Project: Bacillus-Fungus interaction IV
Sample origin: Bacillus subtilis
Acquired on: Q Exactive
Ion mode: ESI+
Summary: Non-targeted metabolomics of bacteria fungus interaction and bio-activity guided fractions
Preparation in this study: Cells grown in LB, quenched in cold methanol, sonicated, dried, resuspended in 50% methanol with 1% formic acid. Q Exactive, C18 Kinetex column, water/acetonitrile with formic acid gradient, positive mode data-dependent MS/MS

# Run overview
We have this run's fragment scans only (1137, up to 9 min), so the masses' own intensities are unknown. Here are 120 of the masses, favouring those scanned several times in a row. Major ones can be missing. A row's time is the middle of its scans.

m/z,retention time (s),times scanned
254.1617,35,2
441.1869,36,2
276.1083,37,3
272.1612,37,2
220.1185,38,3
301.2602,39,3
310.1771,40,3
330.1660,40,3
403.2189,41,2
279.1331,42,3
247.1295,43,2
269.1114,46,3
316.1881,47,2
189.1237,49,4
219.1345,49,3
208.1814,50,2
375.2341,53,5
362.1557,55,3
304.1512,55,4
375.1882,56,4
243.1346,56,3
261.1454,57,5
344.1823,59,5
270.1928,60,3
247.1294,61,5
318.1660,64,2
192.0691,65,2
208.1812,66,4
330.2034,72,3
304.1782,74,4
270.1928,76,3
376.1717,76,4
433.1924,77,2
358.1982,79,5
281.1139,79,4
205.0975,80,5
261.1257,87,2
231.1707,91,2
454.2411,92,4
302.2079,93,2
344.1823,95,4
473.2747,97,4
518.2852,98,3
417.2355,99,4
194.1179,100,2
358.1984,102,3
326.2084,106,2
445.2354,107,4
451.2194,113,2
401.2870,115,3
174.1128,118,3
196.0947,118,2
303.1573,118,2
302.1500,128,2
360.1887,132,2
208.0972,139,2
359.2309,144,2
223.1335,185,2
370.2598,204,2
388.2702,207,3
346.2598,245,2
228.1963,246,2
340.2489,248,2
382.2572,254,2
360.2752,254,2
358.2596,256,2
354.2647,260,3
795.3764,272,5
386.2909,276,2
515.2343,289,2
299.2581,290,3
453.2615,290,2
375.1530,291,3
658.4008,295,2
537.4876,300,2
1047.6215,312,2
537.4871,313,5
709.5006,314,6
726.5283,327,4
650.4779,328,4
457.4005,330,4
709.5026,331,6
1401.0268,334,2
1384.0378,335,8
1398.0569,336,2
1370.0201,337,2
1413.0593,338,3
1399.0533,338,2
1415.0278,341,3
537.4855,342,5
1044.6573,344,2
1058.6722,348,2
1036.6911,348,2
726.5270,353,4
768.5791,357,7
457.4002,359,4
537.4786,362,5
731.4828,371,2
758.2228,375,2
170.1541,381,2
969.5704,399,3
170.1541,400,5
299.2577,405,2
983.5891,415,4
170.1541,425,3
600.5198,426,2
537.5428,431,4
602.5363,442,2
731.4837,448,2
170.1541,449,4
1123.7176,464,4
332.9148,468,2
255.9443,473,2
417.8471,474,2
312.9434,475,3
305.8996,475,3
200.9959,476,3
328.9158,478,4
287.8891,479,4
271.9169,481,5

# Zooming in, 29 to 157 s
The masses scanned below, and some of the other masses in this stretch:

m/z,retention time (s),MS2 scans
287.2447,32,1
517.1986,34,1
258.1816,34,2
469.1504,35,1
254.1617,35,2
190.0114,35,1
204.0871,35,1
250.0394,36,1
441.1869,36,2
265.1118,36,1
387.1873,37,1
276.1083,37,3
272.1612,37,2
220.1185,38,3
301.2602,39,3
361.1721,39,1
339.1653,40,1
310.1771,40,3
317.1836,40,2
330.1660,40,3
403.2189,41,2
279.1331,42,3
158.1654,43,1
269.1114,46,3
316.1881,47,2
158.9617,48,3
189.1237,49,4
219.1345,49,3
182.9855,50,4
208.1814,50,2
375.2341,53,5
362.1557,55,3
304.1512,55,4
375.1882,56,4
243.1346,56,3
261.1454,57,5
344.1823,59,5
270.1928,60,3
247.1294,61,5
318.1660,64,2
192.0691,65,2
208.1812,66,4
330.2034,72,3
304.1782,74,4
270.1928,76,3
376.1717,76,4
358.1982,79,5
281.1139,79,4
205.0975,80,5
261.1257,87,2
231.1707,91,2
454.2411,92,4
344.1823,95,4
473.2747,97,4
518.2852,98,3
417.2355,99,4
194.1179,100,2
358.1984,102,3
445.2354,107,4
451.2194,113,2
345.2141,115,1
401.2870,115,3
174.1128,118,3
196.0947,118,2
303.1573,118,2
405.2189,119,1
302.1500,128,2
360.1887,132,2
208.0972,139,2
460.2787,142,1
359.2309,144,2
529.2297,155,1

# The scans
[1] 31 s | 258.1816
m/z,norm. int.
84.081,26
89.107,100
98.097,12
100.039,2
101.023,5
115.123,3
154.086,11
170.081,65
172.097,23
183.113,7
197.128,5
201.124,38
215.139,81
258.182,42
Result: Best ion formula, uncertain: C12H24N3O3+. Estimated probability 0.53.
Peak formulas, by exact mass:
258.182 C12H24N3O3+ precursor
215.139 C10H19N2O3+ loss of C2H5N
201.124 C9H17N2O3+ loss of C3H7N
197.128 C10H17N2O2+ loss of C2H7NO
183.113 C9H15N2O2+ loss of C3H9NO
172.097 C8H14NO3+ loss of C4H10N2
170.081 C8H12NO3+ loss of C4H12N2
154.086 C8H12NO2+
101.023 C4H5O3+
98.097 C6H12N+
89.107 C4H13N2+
84.081 C5H10N+

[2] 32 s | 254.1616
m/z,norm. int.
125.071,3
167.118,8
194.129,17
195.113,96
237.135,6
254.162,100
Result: Tentatively Verpacamide A, NC(N)=NCCCC1NC(=O)C2CCCN2C1=O or a related isomer (C11H19N5O2, [M+H]+). Estimated probability 0.60.
Peak formulas, by exact mass:
254.162 C11H20N5O2+ precursor
237.135 C11H17N4O2+ loss of NH3
195.113 C10H15N2O2+ loss of CH5N3
194.129 C10H16N3O+ loss of CH4N2O
167.118 C9H15N2O+ loss of C2H5N3O

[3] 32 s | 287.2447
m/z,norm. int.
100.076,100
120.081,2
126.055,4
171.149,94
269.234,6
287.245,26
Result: [M+H]+ of C14H30N4O2, probably N1,N12-Diacetylspermine, CC(=O)NCCCNCCCCNCCCNC(C)=O. Estimated probability 0.72.
Structure candidates for C14H30N4O2 [M+H]+, most likely first:
N1,N12-Diacetylspermine, CC(=O)NCCCNCCCCNCCCNC(C)=O, p=0.72
none of these, p=0.28
Peak formulas, by exact mass:
287.245 C14H31N4O2+ precursor
269.234 C14H29N4O+ loss of H2O
171.149 C9H19N2O+ (piece *CCCCNCCCNC(C)=O)
100.076 C5H10NO+ (piece *CCCNC(C)=O)

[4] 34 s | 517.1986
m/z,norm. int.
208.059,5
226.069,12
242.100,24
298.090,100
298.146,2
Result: C20H34N2NaO12+; most likely C20H34N2O12 as [M+Na]+. No structure assigned. Estimated probability 0.72.
Peak formulas, by exact mass:
298.090 C11H17NNaO7+
242.100 C9H17NNaO5+
226.069 C8H13NNaO5+
208.059 C8H11NNaO4+

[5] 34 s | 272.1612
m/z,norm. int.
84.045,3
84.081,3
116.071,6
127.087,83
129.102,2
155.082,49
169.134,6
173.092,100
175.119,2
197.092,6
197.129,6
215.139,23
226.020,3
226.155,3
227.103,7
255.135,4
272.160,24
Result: Tentatively Gly-Pro-Val, CC(C)C(NC(=O)C1CCCN1C(=O)CN)C(=O)O or a related isomer (C12H21N3O4, [M+H]+). Estimated probability 0.54.
Peak formulas, by exact mass:
272.160 C12H22N3O4+ precursor
227.103 C10H15N2O4+ loss of C2H7N
215.139 C10H19N2O3+ loss of C2H3NO
197.129 C10H17N2O2+ loss of C2H5NO2
197.092 C9H13N2O3+ loss of C3H9NO
173.092 C7H13N2O3+ loss of C5H9NO
169.134 C9H17N2O+
155.082 C7H11N2O2+
127.087 C6H11N2O+
116.071 C5H10NO2+

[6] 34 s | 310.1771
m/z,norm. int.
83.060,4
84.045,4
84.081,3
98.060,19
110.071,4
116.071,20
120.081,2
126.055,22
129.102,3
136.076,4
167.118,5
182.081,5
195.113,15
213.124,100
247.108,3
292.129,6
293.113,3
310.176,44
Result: Likely Pro-Pro-Pro, O=C(O)C1CCCN1C(=O)C1CCCN1C(=O)C1CCCN1 or a close isomer (C15H23N3O4, [M+H]+). Estimated probability 0.77. Class: Polypeptides.
Peak formulas, by exact mass:
310.176 C15H24N3O4+ precursor
213.124 C10H17N2O3+ loss of C5H7NO
195.113 C10H15N2O2+
182.081 C9H12NO3+
167.118 C9H15N2O+
136.076 C8H10NO+
126.055 C6H8NO2+
116.071 C5H10NO2+
110.071 C5H8N3+
98.060 C5H8NO+
84.045 C4H6NO+

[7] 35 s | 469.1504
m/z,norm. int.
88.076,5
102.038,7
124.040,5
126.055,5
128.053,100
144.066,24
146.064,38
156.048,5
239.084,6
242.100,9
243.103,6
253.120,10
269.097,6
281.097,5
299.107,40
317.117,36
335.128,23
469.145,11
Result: By mass alone: 144.066 C6H10NO3+.

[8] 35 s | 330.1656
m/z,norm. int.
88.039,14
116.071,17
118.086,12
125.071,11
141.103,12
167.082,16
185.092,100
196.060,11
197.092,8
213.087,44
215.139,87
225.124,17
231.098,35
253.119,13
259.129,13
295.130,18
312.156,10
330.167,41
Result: Likely Asp-Pro-Val, CC(C)C(NC(=O)C1CCCN1C(=O)C(N)CC(=O)O)C(=O)O or a close isomer (C14H23N3O6, [M+H]+). Estimated probability 0.74. Class: Carboxylic acids and derivatives.
Peak formulas, by exact mass:
330.167 C14H24N3O6+ precursor
312.156 C14H22N3O5+ loss of H2O
295.130 C14H19N2O5+ loss of H2O + NH3
259.129 C11H19N2O5+ loss of C3H5NO
253.119 C12H17N2O4+ loss of C2H7NO2
231.098 C9H15N2O5+ loss of C5H9NO
225.124 C11H17N2O3+
215.139 C10H19N2O3+
213.087 C9H13N2O4+
197.092 C9H13N2O3+
196.060 C9H10NO4+
185.092 C8H13N2O3+
167.082 C8H11N2O2+
141.103 C7H13N2O+
125.071 C6H9N2O+
118.086 C5H12NO2+
116.071 C5H10NO2+
88.039 C3H6NO2+

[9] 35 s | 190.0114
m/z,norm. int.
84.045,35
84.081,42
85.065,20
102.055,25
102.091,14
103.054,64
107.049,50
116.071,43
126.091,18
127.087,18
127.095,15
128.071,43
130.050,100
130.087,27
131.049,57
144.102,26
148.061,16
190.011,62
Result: No confident match or formula.

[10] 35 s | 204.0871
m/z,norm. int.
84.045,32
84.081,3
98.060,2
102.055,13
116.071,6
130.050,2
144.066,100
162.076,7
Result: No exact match. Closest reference: N-acetyl-dl-glutamic acid, CC(=O)NC(CCC(=O)O)C(=O)O ([M+H]+ 190.0710), shifted by +14.0157 (+CH2). That gives C8H13NO5 ([M+H]+). Likely change: one more CH2 (methylated form or homolog). Treat the relationship as a lead only.
Peak formulas, by exact mass:
162.076 C6H12NO4+ loss of C2H2O
144.066 C6H10NO3+ loss of C2H4O2
130.050 C5H8NO3+ loss of C3H6O2
116.071 C5H10NO2+ loss of C3H4O3
102.055 C4H8NO2+
98.060 C5H8NO+
84.081 C5H10N+
84.045 C4H6NO+

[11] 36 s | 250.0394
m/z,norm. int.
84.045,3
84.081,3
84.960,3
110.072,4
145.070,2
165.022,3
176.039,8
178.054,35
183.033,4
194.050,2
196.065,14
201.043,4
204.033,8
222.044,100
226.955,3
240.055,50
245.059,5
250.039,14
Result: Likely calcium adduct ion: CaC10H12NO4+. Estimated probability 0.76.

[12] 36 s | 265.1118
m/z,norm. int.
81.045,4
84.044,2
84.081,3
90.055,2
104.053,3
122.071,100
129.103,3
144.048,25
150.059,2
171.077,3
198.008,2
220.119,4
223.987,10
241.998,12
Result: Ion formula C12H17N4OS+; adduct and structure open. Estimated probability 1.00. Class: Diazines.
Peak formulas, by exact mass:
144.048 C6H10NOS+
122.071 C6H8N3+

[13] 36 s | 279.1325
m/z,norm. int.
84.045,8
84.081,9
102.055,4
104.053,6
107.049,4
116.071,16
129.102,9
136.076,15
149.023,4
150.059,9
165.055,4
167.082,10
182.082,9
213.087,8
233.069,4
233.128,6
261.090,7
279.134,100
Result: C14H19N2O4+; most likely C14H18N2O4 as [M+H]+. No structure assigned. Estimated probability 0.89.
Peak formulas, by exact mass:
279.134 C14H19N2O4+ precursor
233.128 C13H17N2O2+ loss of CH2O2
233.069 C12H11NO4+•
213.087 C9H13N2O4+ loss of C5H6
182.082 C9H12NO3+ loss of C5H7NO
167.082 C8H11N2O2+
165.055 C9H9O3+
149.023 C8H5O3+
136.076 C8H10NO+
129.102 C6H13N2O+
116.071 C5H10NO2+
107.049 C7H7O+
102.055 C4H8NO2+
84.081 C5H10N+
84.045 C4H6NO+

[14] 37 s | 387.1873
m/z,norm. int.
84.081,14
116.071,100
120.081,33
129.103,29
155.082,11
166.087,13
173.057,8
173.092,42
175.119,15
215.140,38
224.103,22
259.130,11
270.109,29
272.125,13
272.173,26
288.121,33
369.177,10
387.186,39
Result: Tentatively Asp-Val-Gly-Pro, CC(C)C(NC(=O)C(N)CC(=O)O)C(=O)NCC(=O)N1CCCC1C(=O)O or a related isomer (C16H26N4O7, [M+H]+). Estimated probability 0.50.
Peak formulas, by exact mass:
387.186 C16H27N4O7+ precursor
369.177 C16H25N4O6+ loss of H2O
272.125 C11H18N3O5+
270.109 C11H16N3O5+
259.130 C11H19N2O5+
224.103 C10H14N3O3+
215.140 C10H19N2O3+
175.119 C6H15N4O2+
173.092 C7H13N2O3+
166.087 C9H12NO2+
155.082 C7H11N2O2+
129.103 C6H13N2O+
120.081 C8H10N+
116.071 C5H10NO2+
84.081 C5H10N+

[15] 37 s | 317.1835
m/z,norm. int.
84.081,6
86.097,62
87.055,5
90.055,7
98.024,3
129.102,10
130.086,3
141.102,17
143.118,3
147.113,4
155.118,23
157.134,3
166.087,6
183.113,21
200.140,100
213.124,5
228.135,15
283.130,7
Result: C13H25N4O5+; most likely C13H24N4O5 as [M+H]+. No structure assigned. Estimated probability 0.99.
Structure candidates for C13H24N4O5 [M+H]+, most likely first:
Asn-Ile-Ala, CCC(C)C(NC(=O)C(N)CC(N)=O)C(=O)NC(C)C(=O)O, p=0.41
Asn-Leu-Ala, CC(C)CC(NC(=O)C(N)CC(N)=O)C(=O)NC(C)C(=O)O, p=0.07
none of these, p=0.52
Peak formulas, by exact mass:
228.135 C10H18N3O3+ loss of C3H7NO2
213.124 C10H17N2O3+
200.140 C9H18N3O2+
183.113 C9H15N2O2+
166.087 C9H12NO2+
155.118 C8H15N2O+
141.102 C7H13N2O+
129.102 C6H13N2O+
90.055 C3H8NO2+
87.055 C3H7N2O+
86.097 C5H12N+
84.081 C5H10N+

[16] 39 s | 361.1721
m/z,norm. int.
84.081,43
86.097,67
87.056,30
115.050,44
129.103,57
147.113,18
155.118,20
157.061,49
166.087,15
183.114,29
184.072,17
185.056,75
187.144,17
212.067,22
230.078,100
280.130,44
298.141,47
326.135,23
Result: C14H25N4O7+; most likely C14H24N4O7 as [M+H]+. No structure assigned. Estimated probability 0.98.
Peak formulas, by exact mass:
326.135 C14H20N3O6+ loss of H2O + NH3
298.141 C13H20N3O5+ loss of CH5NO2
280.130 C13H18N3O4+
230.078 C8H12N3O5+
212.067 C8H10N3O4+
187.144 C9H19N2O2+
185.056 C7H9N2O4+
184.072 C7H10N3O3+
183.114 C9H15N2O2+
166.087 C9H12NO2+
157.061 C6H9N2O3+
155.118 C8H15N2O+
147.113 C6H15N2O2+
129.103 C6H13N2O+
115.050 C4H7N2O2+
87.056 C3H7N2O+
86.097 C5H12N+
84.081 C5H10N+

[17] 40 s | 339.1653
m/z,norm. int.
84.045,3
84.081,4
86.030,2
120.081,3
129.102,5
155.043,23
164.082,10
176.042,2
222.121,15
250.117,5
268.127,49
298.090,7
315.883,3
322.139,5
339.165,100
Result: Comes out with scan 15, and the two masses fit one molecule, C13H24N4O5, as [M+H]+ there and [M+Na]+ here. So this ion is probably C13H24N4NaO5+.
Structure candidates for C13H24N4O5 [M+Na]+, most likely first:
Asn-Ile-Ala, CCC(C)C(NC(=O)C(N)CC(N)=O)C(=O)NC(C)C(=O)O, p=0.08
Asn-Leu-Ala, CC(C)CC(NC(=O)C(N)CC(N)=O)C(=O)NC(C)C(=O)O, p=0.04
none of these, p=0.88
Peak formulas, by exact mass:
339.165 C13H24N4NaO5+ precursor
322.139 C13H21N3NaO5+ loss of NH3
268.127 C10H19N3NaO4+ loss of C3H5NO
250.117 C10H17N3NaO3+ loss of C3H7NO2
222.121 C9H17N3NaO2+
164.082 C8H10N3O+
155.043 C4H8N2NaO3+
129.102 C6H13N2O+
120.081 C8H10N+
84.081 C5H10N+
84.045 C4H6NO+

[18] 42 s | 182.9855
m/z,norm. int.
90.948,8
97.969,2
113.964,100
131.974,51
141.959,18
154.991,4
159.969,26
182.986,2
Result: Likely inorganic or metal-containing ion. Estimated probability 0.80.

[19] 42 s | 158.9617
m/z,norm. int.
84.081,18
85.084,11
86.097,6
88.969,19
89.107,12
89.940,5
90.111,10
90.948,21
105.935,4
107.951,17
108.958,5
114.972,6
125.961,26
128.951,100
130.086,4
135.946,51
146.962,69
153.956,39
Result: Likely salt cluster ion. Estimated probability 0.80.

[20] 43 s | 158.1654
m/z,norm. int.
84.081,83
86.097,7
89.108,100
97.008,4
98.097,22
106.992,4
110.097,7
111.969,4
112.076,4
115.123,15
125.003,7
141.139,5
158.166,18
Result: C8H20N3+; most likely C8H19N3 as [M+H]+. No structure assigned. Estimated probability 0.86.
Peak formulas, by exact mass:
158.166 C8H20N3+ precursor
141.139 C8H17N2+ loss of NH3
115.123 C6H15N2+ loss of C2H5N
98.097 C6H12N+ loss of C2H8N2
89.108 C4H13N2+ loss of C4H7N
86.097 C5H12N+ loss of C3H8N2
84.081 C5H10N+ loss of C3H10N2

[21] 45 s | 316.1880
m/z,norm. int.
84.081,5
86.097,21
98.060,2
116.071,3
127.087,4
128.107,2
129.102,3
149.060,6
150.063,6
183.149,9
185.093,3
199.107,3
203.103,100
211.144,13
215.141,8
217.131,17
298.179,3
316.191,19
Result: Tentatively Ile-Pro-Ser, CCC(C)C(N)C(=O)N1CCCC1C(=O)NC(CO)C(=O)O or a related isomer (C14H25N3O5, [M+H]+). Estimated probability 0.52.
Structure candidates for C14H25N3O5 [M+H]+, most likely first:
Ile-Pro-Ser, CCC(C)C(N)C(=O)N1CCCC1C(=O)NC(CO)C(=O)O, p=0.25
Leu-Pro-Ser, CC(C)CC(N)C(=O)N1CCCC1C(=O)NC(CO)C(=O)O, p=0.20
none of these, p=0.55
Peak formulas, by exact mass:
211.144 C11H19N2O2+
203.103 C8H15N2O4+
183.149 C10H19N2O+
149.060 C9H9O2+
86.097 C5H12N+
84.081 C5H10N+

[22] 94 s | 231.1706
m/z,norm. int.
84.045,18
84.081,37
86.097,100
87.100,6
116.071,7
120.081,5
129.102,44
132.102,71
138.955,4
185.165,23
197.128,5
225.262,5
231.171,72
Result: C11H23N2O3+; most likely C11H22N2O3 as [M+H]+. No structure assigned. Estimated probability 0.96. Class: Carboxylic acids and derivatives.
Peak formulas, by exact mass:
231.171 C11H23N2O3+ precursor
197.128 C10H17N2O2+
185.165 C10H21N2O+ loss of CH2O2
132.102 C6H14NO2+ loss of C5H9NO
129.102 C6H13N2O+
120.081 C8H10N+
116.071 C5H10NO2+
86.097 C5H12N+
84.081 C5H10N+
84.045 C4H6NO+

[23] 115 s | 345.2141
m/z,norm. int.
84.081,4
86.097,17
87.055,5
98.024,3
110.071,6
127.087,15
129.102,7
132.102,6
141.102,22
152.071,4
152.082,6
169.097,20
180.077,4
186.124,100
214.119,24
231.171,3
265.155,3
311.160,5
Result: C15H29N4O5+; most likely C15H28N4O5 as [M+H]+. No structure assigned. Estimated probability 0.98.
Peak formulas, by exact mass:
214.119 C9H16N3O3+
186.124 C8H16N3O2+
169.097 C8H13N2O2+
152.082 C7H10N3O+
152.071 C8H10NO2+
141.102 C7H13N2O+
132.102 C6H14NO2+
129.102 C6H13N2O+
127.087 C6H11N2O+
110.071 C5H8N3+
87.055 C3H7N2O+
86.097 C5H12N+
84.081 C5H10N+

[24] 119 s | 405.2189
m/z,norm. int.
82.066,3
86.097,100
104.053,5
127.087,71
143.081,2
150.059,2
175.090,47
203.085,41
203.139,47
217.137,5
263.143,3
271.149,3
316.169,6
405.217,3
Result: C17H33N4O5S+; most likely C17H32N4O5S as [M+H]+. No structure assigned. Estimated probability 0.99.
Peak formulas, by exact mass:
405.217 C17H33N4O5S+ precursor
316.169 C14H26N3O3S+ loss of C3H7NO2
217.137 C10H21N2OS+
203.139 C9H19N2O3+
175.090 C7H15N2OS+
127.087 C6H11N2O+
104.053 C4H10NS+
86.097 C5H12N+

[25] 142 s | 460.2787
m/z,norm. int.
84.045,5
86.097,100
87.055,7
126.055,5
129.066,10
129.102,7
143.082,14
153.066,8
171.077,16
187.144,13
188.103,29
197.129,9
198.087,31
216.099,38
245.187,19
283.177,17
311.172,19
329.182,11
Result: C20H38N5O7+; most likely C20H37N5O7 as [M+H]+. No structure assigned. Estimated probability 0.99.
Peak formulas, by exact mass:
329.182 C14H25N4O5+
311.172 C14H23N4O4+
245.187 C12H25N2O3+
216.099 C8H14N3O4+
198.087 C8H12N3O3+
197.129 C10H17N2O2+
188.103 C7H14N3O3+
187.144 C9H19N2O2+
171.077 C7H11N2O3+
153.066 C7H9N2O2+
143.082 C6H11N2O2+
129.102 C6H13N2O+
129.066 C5H9N2O2+
126.055 C6H8NO2+
87.055 C3H7N2O+
86.097 C5H12N+
84.045 C4H6NO+

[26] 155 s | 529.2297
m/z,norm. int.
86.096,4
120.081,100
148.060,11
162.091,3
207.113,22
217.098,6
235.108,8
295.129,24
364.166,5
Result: C26H33N4O8+; most likely C26H32N4O8 as [M+H]+. No structure assigned. Estimated probability 1.00.
Structure candidates for C26H32N4O8 [M+H]+, most likely first:
NC(Cc1ccccc1)C(=O)NC(CO)C(=O)NC(Cc1ccccc1)C(=O)NC(CCC(=O)O)C(=O)O (in silico), p=0.13
NC(CO)C(=O)NC(Cc1ccccc1)C(=O)NC(Cc1ccccc1)C(=O)NC(CCC(=O)O)C(=O)O (in silico), p=0.05
none of these, p=0.82
Peak formulas, by exact mass:
364.166 C21H22N3O3+
295.129 C14H19N2O5+
235.108 C12H15N2O3+
217.098 C12H13N2O2+
207.113 C11H15N2O2+
148.060 C5H10NO4+
120.081 C8H10N+

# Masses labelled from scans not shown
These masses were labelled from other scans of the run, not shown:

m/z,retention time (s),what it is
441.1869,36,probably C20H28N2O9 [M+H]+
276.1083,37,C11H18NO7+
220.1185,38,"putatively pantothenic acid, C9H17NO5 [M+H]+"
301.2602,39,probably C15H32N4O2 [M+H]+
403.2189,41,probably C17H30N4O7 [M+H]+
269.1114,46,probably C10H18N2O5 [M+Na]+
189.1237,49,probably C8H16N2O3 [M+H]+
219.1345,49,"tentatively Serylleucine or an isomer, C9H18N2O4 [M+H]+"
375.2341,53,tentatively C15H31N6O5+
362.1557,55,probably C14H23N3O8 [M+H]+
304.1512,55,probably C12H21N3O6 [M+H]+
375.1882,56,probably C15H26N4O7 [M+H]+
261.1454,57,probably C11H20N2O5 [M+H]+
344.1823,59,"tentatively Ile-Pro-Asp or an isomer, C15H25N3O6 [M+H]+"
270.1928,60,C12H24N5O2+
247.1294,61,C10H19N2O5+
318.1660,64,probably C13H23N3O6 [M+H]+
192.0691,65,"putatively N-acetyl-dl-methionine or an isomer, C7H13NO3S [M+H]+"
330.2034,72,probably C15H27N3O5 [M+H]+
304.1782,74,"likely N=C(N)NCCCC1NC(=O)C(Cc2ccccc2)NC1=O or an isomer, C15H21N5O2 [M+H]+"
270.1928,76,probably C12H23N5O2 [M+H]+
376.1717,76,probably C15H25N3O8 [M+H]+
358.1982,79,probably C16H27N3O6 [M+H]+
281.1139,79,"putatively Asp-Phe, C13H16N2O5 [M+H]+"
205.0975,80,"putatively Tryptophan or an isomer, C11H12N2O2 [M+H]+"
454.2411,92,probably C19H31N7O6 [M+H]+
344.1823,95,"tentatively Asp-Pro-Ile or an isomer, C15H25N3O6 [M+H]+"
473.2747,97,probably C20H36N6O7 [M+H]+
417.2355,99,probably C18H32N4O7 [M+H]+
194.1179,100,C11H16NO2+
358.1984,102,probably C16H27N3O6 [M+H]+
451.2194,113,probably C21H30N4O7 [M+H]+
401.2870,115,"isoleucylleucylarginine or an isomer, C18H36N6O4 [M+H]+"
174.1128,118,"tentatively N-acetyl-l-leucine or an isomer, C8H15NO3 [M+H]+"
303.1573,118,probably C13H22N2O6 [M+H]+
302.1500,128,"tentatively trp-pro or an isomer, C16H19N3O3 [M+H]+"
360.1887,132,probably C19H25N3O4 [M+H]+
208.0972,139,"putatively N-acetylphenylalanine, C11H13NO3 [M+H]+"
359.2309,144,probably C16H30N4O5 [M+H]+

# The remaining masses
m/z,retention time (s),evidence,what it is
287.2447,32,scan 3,"likely N1,N12-Diacetylspermine, C14H30N4O2 [M+H]+"
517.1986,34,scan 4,probably C20H34N2O12 [M+Na]+
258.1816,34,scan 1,tentatively C12H24N3O3+
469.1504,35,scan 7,unknown
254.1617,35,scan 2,"tentatively Verpacamide A or an isomer, C11H19N5O2 [M+H]+"
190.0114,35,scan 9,unknown
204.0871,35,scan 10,probably C8H13NO5 [M+H]+
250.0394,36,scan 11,probably a calcium adduct ion
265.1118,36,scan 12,C12H17N4OS+
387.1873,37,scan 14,"tentatively Asp-Val-Gly-Pro or an isomer, C16H26N4O7 [M+H]+"
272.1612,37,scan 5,"tentatively Gly-Pro-Val or an isomer, C12H21N3O4 [M+H]+"
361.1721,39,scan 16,probably C14H24N4O7 [M+H]+
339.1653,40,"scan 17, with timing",probably [M+Na]+ of the molecule that gives 317.1836 (C13H24N4O5)
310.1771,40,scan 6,"likely Pro-Pro-Pro or an isomer, C15H23N3O4 [M+H]+"
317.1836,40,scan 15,probably C13H24N4O5 [M+H]+
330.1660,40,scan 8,"likely Asp-Pro-Val or an isomer, C14H23N3O6 [M+H]+"
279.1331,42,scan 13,probably C14H18N2O4 [M+H]+
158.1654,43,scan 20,probably C8H19N3 [M+H]+
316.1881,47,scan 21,"tentatively Ile-Pro-Ser or an isomer, C14H25N3O5 [M+H]+"
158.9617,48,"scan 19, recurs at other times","probably a salt cluster ion (perhaps background, or a peak's tail)"
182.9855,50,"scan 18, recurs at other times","probably an inorganic or metal-containing ion (perhaps background, or a peak's tail)"
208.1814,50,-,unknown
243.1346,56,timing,probably [M+H-H2O]+ of the molecule that gives 261.1454 (C11H20N2O5)
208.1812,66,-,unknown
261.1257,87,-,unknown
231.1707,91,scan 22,probably C11H22N2O3 [M+H]+
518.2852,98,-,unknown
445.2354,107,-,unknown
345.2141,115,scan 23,probably C15H28N4O5 [M+H]+
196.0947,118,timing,probably [M+Na]+ of the molecule that gives 174.1128 (tentatively N-acetyl-l-leucine or an isomer)
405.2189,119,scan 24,probably C17H32N4O5S [M+H]+
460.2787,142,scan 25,probably C20H37N5O7 [M+H]+
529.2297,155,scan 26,probably C26H32N4O8 [M+H]+

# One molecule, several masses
- At 40 s, 2 masses probably come from one molecule, C13H24N4O5: 317.1836 [M+H]+ and 339.1653 [M+Na]+.
- At 57 s, 2 masses probably come from one molecule, C11H20N2O5: 261.1454 [M+H]+ and 243.1346 [M+H-H2O]+.
- At 118 s, 2 masses probably come from one molecule, tentatively N-acetyl-l-leucine or an isomer (C8H15NO3): 174.1128 [M+H]+ and 196.0947 [M+Na]+.